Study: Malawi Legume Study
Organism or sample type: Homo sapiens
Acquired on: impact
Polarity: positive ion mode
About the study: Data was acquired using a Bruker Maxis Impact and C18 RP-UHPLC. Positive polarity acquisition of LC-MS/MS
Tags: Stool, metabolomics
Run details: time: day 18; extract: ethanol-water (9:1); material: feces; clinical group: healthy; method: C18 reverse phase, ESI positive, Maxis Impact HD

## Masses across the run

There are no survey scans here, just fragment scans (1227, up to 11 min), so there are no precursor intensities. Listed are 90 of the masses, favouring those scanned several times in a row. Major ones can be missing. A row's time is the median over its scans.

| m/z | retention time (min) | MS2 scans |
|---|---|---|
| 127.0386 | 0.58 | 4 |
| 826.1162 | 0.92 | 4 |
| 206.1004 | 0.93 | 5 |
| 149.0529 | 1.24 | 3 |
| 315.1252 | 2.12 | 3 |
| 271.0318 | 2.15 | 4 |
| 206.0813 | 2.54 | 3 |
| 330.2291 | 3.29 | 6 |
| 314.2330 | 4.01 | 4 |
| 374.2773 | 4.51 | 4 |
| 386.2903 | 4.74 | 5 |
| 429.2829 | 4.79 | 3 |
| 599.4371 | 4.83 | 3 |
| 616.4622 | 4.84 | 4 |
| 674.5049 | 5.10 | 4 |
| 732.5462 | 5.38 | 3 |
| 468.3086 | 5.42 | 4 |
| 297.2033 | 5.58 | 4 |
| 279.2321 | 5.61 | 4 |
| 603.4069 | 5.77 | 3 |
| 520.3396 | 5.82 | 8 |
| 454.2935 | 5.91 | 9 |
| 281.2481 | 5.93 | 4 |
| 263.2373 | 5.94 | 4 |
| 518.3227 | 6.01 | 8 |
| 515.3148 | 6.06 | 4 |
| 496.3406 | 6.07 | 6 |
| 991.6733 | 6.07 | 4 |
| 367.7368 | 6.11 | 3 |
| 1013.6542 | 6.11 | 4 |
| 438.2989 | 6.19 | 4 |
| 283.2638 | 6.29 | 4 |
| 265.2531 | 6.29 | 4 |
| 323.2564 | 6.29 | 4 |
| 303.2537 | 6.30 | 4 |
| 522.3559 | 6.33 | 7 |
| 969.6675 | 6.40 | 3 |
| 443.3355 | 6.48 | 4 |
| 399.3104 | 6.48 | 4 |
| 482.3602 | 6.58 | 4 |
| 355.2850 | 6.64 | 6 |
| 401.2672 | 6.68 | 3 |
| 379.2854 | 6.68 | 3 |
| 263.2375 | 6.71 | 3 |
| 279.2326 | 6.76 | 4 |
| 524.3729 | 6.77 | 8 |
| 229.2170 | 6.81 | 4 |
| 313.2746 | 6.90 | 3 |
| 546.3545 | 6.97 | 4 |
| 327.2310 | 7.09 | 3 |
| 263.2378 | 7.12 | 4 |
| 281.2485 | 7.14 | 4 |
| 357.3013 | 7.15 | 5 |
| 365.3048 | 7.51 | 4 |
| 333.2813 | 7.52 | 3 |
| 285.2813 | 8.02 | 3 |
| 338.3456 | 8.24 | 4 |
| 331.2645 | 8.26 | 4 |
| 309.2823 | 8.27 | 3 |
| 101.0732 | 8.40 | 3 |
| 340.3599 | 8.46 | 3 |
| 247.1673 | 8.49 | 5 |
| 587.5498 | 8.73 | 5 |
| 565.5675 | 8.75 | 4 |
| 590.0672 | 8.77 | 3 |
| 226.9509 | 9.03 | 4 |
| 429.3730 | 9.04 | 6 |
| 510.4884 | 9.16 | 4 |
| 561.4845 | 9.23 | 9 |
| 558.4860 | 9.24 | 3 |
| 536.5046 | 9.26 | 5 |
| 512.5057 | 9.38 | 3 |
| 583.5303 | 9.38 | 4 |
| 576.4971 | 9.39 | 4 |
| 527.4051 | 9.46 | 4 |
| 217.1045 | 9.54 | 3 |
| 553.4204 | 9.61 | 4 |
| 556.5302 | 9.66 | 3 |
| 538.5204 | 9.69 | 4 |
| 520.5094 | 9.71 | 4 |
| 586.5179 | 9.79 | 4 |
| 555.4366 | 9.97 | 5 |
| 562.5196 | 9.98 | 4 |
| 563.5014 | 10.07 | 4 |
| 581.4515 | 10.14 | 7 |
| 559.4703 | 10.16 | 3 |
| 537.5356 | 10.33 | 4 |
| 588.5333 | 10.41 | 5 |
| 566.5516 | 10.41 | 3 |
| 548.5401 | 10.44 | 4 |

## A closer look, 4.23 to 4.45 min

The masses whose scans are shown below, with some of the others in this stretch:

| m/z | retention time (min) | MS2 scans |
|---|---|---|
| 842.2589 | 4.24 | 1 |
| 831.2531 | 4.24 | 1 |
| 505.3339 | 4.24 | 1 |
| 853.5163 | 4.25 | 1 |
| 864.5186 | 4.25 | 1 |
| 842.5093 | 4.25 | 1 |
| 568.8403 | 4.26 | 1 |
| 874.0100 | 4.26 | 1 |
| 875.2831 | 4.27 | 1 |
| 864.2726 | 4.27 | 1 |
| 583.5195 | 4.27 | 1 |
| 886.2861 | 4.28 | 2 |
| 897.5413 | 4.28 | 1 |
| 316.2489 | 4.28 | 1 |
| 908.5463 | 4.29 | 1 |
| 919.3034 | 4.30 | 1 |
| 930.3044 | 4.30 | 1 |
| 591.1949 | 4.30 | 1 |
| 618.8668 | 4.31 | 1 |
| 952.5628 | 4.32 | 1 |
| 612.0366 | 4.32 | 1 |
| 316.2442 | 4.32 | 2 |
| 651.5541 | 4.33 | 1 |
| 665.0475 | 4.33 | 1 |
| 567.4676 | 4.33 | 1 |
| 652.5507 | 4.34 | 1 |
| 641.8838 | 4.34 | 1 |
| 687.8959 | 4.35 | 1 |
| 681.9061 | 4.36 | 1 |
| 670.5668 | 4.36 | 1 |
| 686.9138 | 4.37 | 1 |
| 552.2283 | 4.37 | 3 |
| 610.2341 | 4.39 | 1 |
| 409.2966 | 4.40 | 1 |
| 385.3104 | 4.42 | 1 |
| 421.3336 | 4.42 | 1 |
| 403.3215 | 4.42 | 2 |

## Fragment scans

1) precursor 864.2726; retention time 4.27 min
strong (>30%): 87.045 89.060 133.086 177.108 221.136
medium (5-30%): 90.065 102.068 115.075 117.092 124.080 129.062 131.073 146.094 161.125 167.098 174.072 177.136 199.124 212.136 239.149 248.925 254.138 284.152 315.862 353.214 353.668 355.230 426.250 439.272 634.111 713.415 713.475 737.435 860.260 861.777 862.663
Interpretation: Low-mass fragments fit 117.092 C6H13O2+, 89.060 C4H9O2+, 87.045 C4H7O2+. Often a marker: 89.060 (polyethylene glycol unit); isomers are possible. No confident formula. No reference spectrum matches.

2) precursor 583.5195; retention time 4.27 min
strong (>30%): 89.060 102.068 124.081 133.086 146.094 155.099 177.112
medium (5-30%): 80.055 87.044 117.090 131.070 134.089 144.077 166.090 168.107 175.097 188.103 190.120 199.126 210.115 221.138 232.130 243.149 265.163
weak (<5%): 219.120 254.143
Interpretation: Low-mass fragments fit 89.060 C4H9O2+, 87.044 C4H7O2+. Often a marker: 89.060 (polyethylene glycol unit); isomers are possible. No confident formula. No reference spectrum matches.

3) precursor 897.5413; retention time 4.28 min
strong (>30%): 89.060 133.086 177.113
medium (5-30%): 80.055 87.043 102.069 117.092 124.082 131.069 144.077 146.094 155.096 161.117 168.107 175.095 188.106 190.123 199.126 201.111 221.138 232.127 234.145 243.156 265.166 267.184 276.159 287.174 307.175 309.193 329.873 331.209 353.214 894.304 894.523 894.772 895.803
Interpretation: Low-mass fragments fit 133.086 C6H13O3+, 117.092 C6H13O2+, 89.060 C4H9O2+, 87.043 C4H7O2+. Often a marker: 133.086 (polyethylene glycol unit), 89.060 (polyethylene glycol unit); isomers are possible. No confident formula. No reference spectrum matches.

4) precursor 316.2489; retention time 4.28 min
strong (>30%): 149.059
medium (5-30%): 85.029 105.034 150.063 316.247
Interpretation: Ion formula C17H34NO4+; adduct and structure open. A better scan would help confirm this. (p = 0.97).
Peak formulas, by exact mass:
- 85.029 = C4H5O2+
- 105.034 = C7H5O+
- 149.059 = C9H9O2+
- 316.247 = precursor

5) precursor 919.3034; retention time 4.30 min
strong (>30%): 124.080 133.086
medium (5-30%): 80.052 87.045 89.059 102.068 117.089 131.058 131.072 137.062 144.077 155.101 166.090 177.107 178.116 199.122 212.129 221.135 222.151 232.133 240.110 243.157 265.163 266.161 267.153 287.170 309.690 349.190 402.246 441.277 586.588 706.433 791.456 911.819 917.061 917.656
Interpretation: Low-mass fragments fit 133.086 C6H13O3+, 87.045 C4H7O2+. Often a marker: 133.086 (polyethylene glycol unit); isomers are possible. No confident formula. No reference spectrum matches.

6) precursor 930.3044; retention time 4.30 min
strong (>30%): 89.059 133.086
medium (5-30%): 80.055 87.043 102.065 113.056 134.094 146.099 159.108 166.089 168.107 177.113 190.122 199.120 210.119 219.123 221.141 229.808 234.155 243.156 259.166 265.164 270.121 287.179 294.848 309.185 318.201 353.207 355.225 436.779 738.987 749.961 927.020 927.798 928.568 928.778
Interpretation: Tentative composition C45H53KN3O16+. This ion alone may not settle the call. (p = 0.67).
Peak formulas, by exact mass:
- 102.065 = C3H8N3O+
- 133.086 = C6H13O3+
- 177.113 = C8H17O4+
- 190.122 = C12H16NO+
- 199.120 = C8H20KN2O+
- 219.123 = C10H19O5+
- 221.141 = C11H22KN2+
- 259.166 = C12H23N2O4+
- 265.164 = C12H25O6+
- 270.121 = C10H21KN3O3+
- 353.207 = C18H29N2O5+

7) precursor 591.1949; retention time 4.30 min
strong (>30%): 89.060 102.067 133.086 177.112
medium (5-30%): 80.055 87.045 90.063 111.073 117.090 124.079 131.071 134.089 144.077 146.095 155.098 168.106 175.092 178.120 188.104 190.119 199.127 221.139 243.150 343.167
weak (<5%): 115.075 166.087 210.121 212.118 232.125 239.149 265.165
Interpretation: Low-mass fragments fit 131.071 C6H11O3+, 89.060 C4H9O2+, 87.045 C4H7O2+. Often a marker: 89.060 (polyethylene glycol unit); isomers are possible. No confident formula. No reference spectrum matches.

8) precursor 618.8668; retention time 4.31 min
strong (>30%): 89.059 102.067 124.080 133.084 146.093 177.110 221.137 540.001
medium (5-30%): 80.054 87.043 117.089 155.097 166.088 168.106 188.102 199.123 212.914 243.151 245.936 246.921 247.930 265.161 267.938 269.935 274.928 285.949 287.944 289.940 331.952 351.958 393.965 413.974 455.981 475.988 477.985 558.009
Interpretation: Low-mass fragments fit 89.059 C4H9O2+, 87.043 C4H7O2+. Often a marker: 89.059 (polyethylene glycol unit); isomers are possible. No confident formula. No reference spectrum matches.

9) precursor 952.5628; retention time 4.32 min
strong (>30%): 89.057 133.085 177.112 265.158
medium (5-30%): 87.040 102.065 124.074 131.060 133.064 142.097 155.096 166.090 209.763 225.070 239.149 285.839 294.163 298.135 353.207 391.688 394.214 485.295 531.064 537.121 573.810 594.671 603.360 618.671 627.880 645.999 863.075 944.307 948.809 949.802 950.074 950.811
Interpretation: Tentative composition C52H83KNO12+. This ion alone may not settle the call.

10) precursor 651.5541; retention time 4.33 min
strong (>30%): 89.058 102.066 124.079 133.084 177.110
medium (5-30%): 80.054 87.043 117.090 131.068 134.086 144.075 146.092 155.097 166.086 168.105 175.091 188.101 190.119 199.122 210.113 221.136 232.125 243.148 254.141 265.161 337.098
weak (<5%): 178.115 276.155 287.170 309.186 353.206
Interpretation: Low-mass fragments fit 146.092 C5H12N3O2+, 102.066 C3H8N3O+. No confident formula. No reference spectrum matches.

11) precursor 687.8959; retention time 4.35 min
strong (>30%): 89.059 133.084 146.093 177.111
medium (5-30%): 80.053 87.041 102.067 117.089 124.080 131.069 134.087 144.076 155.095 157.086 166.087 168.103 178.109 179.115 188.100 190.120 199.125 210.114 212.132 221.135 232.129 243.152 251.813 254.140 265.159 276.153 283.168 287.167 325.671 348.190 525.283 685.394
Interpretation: Low-mass fragments fit 168.103 C9H14NO2+, 166.087 C9H12NO2+. No confident formula. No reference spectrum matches.

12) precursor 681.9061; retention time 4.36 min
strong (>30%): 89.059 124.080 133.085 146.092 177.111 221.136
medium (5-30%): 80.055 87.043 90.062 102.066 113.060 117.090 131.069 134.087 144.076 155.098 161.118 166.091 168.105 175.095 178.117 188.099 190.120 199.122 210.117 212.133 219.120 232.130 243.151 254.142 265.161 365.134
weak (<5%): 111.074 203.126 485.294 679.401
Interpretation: Low-mass fragments fit 161.118 C8H17O3+, 146.092 C5H12N3O2+, 144.076 C5H10N3O2+, 102.066 C3H8N3O+, 89.059 C4H9O2+. Often a marker: 89.059 (polyethylene glycol unit); isomers are possible. No confident formula. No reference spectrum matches.

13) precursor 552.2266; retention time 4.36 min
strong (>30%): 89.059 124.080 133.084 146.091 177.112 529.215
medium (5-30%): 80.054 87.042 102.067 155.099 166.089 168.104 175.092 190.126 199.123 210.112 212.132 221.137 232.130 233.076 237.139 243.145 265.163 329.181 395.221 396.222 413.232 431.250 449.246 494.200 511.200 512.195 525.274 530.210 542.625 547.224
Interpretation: Low-mass fragments fit 89.059 C4H9O2+. Often a marker: 89.059 (polyethylene glycol unit); isomers are possible. No confident formula. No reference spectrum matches.

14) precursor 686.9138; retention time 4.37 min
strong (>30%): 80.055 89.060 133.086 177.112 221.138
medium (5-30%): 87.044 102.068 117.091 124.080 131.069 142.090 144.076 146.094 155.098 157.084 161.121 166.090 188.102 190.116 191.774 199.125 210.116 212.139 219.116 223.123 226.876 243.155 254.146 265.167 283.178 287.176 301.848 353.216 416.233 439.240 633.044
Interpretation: Low-mass fragments fit 89.060 C4H9O2+, 87.044 C4H7O2+. Often a marker: 89.060 (polyethylene glycol unit); isomers are possible. No confident formula. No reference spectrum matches.

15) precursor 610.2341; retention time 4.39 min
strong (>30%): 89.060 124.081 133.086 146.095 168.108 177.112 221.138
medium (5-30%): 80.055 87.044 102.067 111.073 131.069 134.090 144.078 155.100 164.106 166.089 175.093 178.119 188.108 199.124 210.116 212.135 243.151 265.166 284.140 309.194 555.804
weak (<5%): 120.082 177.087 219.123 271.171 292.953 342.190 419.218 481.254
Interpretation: Low-mass fragments fit 89.060 C4H9O2+, 87.044 C4H7O2+. Often a marker: 89.060 (polyethylene glycol unit); isomers are possible. No confident formula. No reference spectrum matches.

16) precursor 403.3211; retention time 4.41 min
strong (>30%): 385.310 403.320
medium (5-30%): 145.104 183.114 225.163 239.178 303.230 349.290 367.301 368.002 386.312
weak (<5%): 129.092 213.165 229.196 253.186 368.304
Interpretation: Ion C26H43O3+, likely [M+H]+ of C26H42O3; structure open. (p = 0.89).
Peak formulas, by exact mass:
- 129.092 = C7H13O2+
- 213.165 = C16H21+
- 229.196 = C17H25+
- 349.290 = C26H37+ (3 H2O lost)
- 367.301 = C26H39O+ (2 H2O lost)
- 385.310 = C26H41O2+ (H2O lost)
- 403.320 = precursor
Possible structures for C26H42O3 [M+H]+ (probability):
- 0.08 CC(=O)C12CCCCC1CC1C3CC(C)C4(O)CC(O)CCC4(C)C3CCC12C
- 0.06 CC(CCCC(C)(C)O)C1CCC2C(=CC=C3CC(O)CCC3=O)CCCC21C
- 0.86 none of these

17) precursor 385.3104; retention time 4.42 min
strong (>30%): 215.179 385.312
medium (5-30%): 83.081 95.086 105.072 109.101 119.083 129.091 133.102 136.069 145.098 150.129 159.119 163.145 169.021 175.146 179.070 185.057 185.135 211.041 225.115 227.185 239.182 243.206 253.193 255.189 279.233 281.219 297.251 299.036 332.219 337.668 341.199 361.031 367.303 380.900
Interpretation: Tentative composition C26H41O2+.

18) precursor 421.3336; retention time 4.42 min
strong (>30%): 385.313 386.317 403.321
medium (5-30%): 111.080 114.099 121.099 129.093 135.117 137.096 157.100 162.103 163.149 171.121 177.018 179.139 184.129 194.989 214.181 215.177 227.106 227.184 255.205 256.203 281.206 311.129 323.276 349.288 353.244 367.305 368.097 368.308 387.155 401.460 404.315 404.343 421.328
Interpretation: Tentative composition C26H45O4+.

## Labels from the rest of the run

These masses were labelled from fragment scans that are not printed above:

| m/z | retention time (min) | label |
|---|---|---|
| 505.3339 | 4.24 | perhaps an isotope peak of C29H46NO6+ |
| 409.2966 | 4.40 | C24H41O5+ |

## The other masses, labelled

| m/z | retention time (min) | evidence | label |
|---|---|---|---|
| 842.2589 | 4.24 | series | likely an ethoxylated polymer, one of a series 44.026 Da apart in neutral mass |
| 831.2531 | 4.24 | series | likely an ethoxylated polymer, one of a series 44.026 Da apart in neutral mass |
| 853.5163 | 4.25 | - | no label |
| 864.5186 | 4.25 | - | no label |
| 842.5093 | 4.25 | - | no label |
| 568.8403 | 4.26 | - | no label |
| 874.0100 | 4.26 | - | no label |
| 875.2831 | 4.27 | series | likely an ethoxylated polymer, one of a series 44.026 Da apart in neutral mass |
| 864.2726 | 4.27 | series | likely an ethoxylated polymer, one of a series 44.026 Da apart in neutral mass |
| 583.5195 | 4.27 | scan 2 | no label |
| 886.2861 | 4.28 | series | likely an ethoxylated polymer, one of a series 44.026 Da apart in neutral mass |
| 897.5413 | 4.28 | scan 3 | no label |
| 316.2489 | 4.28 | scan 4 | probably C17H34NO4+ |
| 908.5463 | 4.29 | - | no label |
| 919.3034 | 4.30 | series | likely an ethoxylated polymer, one of a series 44.026 Da apart in neutral mass |
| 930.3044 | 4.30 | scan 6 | tentatively C45H53KN3O16+ |
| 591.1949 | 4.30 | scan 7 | no label |
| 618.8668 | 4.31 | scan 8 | no label |
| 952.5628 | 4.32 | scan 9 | tentatively C52H83KNO12+ |
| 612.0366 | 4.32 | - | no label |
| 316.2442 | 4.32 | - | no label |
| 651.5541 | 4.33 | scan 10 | no label |
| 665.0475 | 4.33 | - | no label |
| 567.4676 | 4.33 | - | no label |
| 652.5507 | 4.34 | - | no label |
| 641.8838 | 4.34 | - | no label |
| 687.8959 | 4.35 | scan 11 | no label |
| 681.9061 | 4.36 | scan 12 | no label |
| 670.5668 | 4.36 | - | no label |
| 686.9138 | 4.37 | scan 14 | no label |
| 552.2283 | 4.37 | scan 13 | no label |
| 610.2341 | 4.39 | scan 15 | no label |
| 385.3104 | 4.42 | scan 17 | tentatively C26H41O2+ |
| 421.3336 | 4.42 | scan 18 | tentatively C26H45O4+ |
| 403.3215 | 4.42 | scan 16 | probably C26H42O3 [M+H]+ |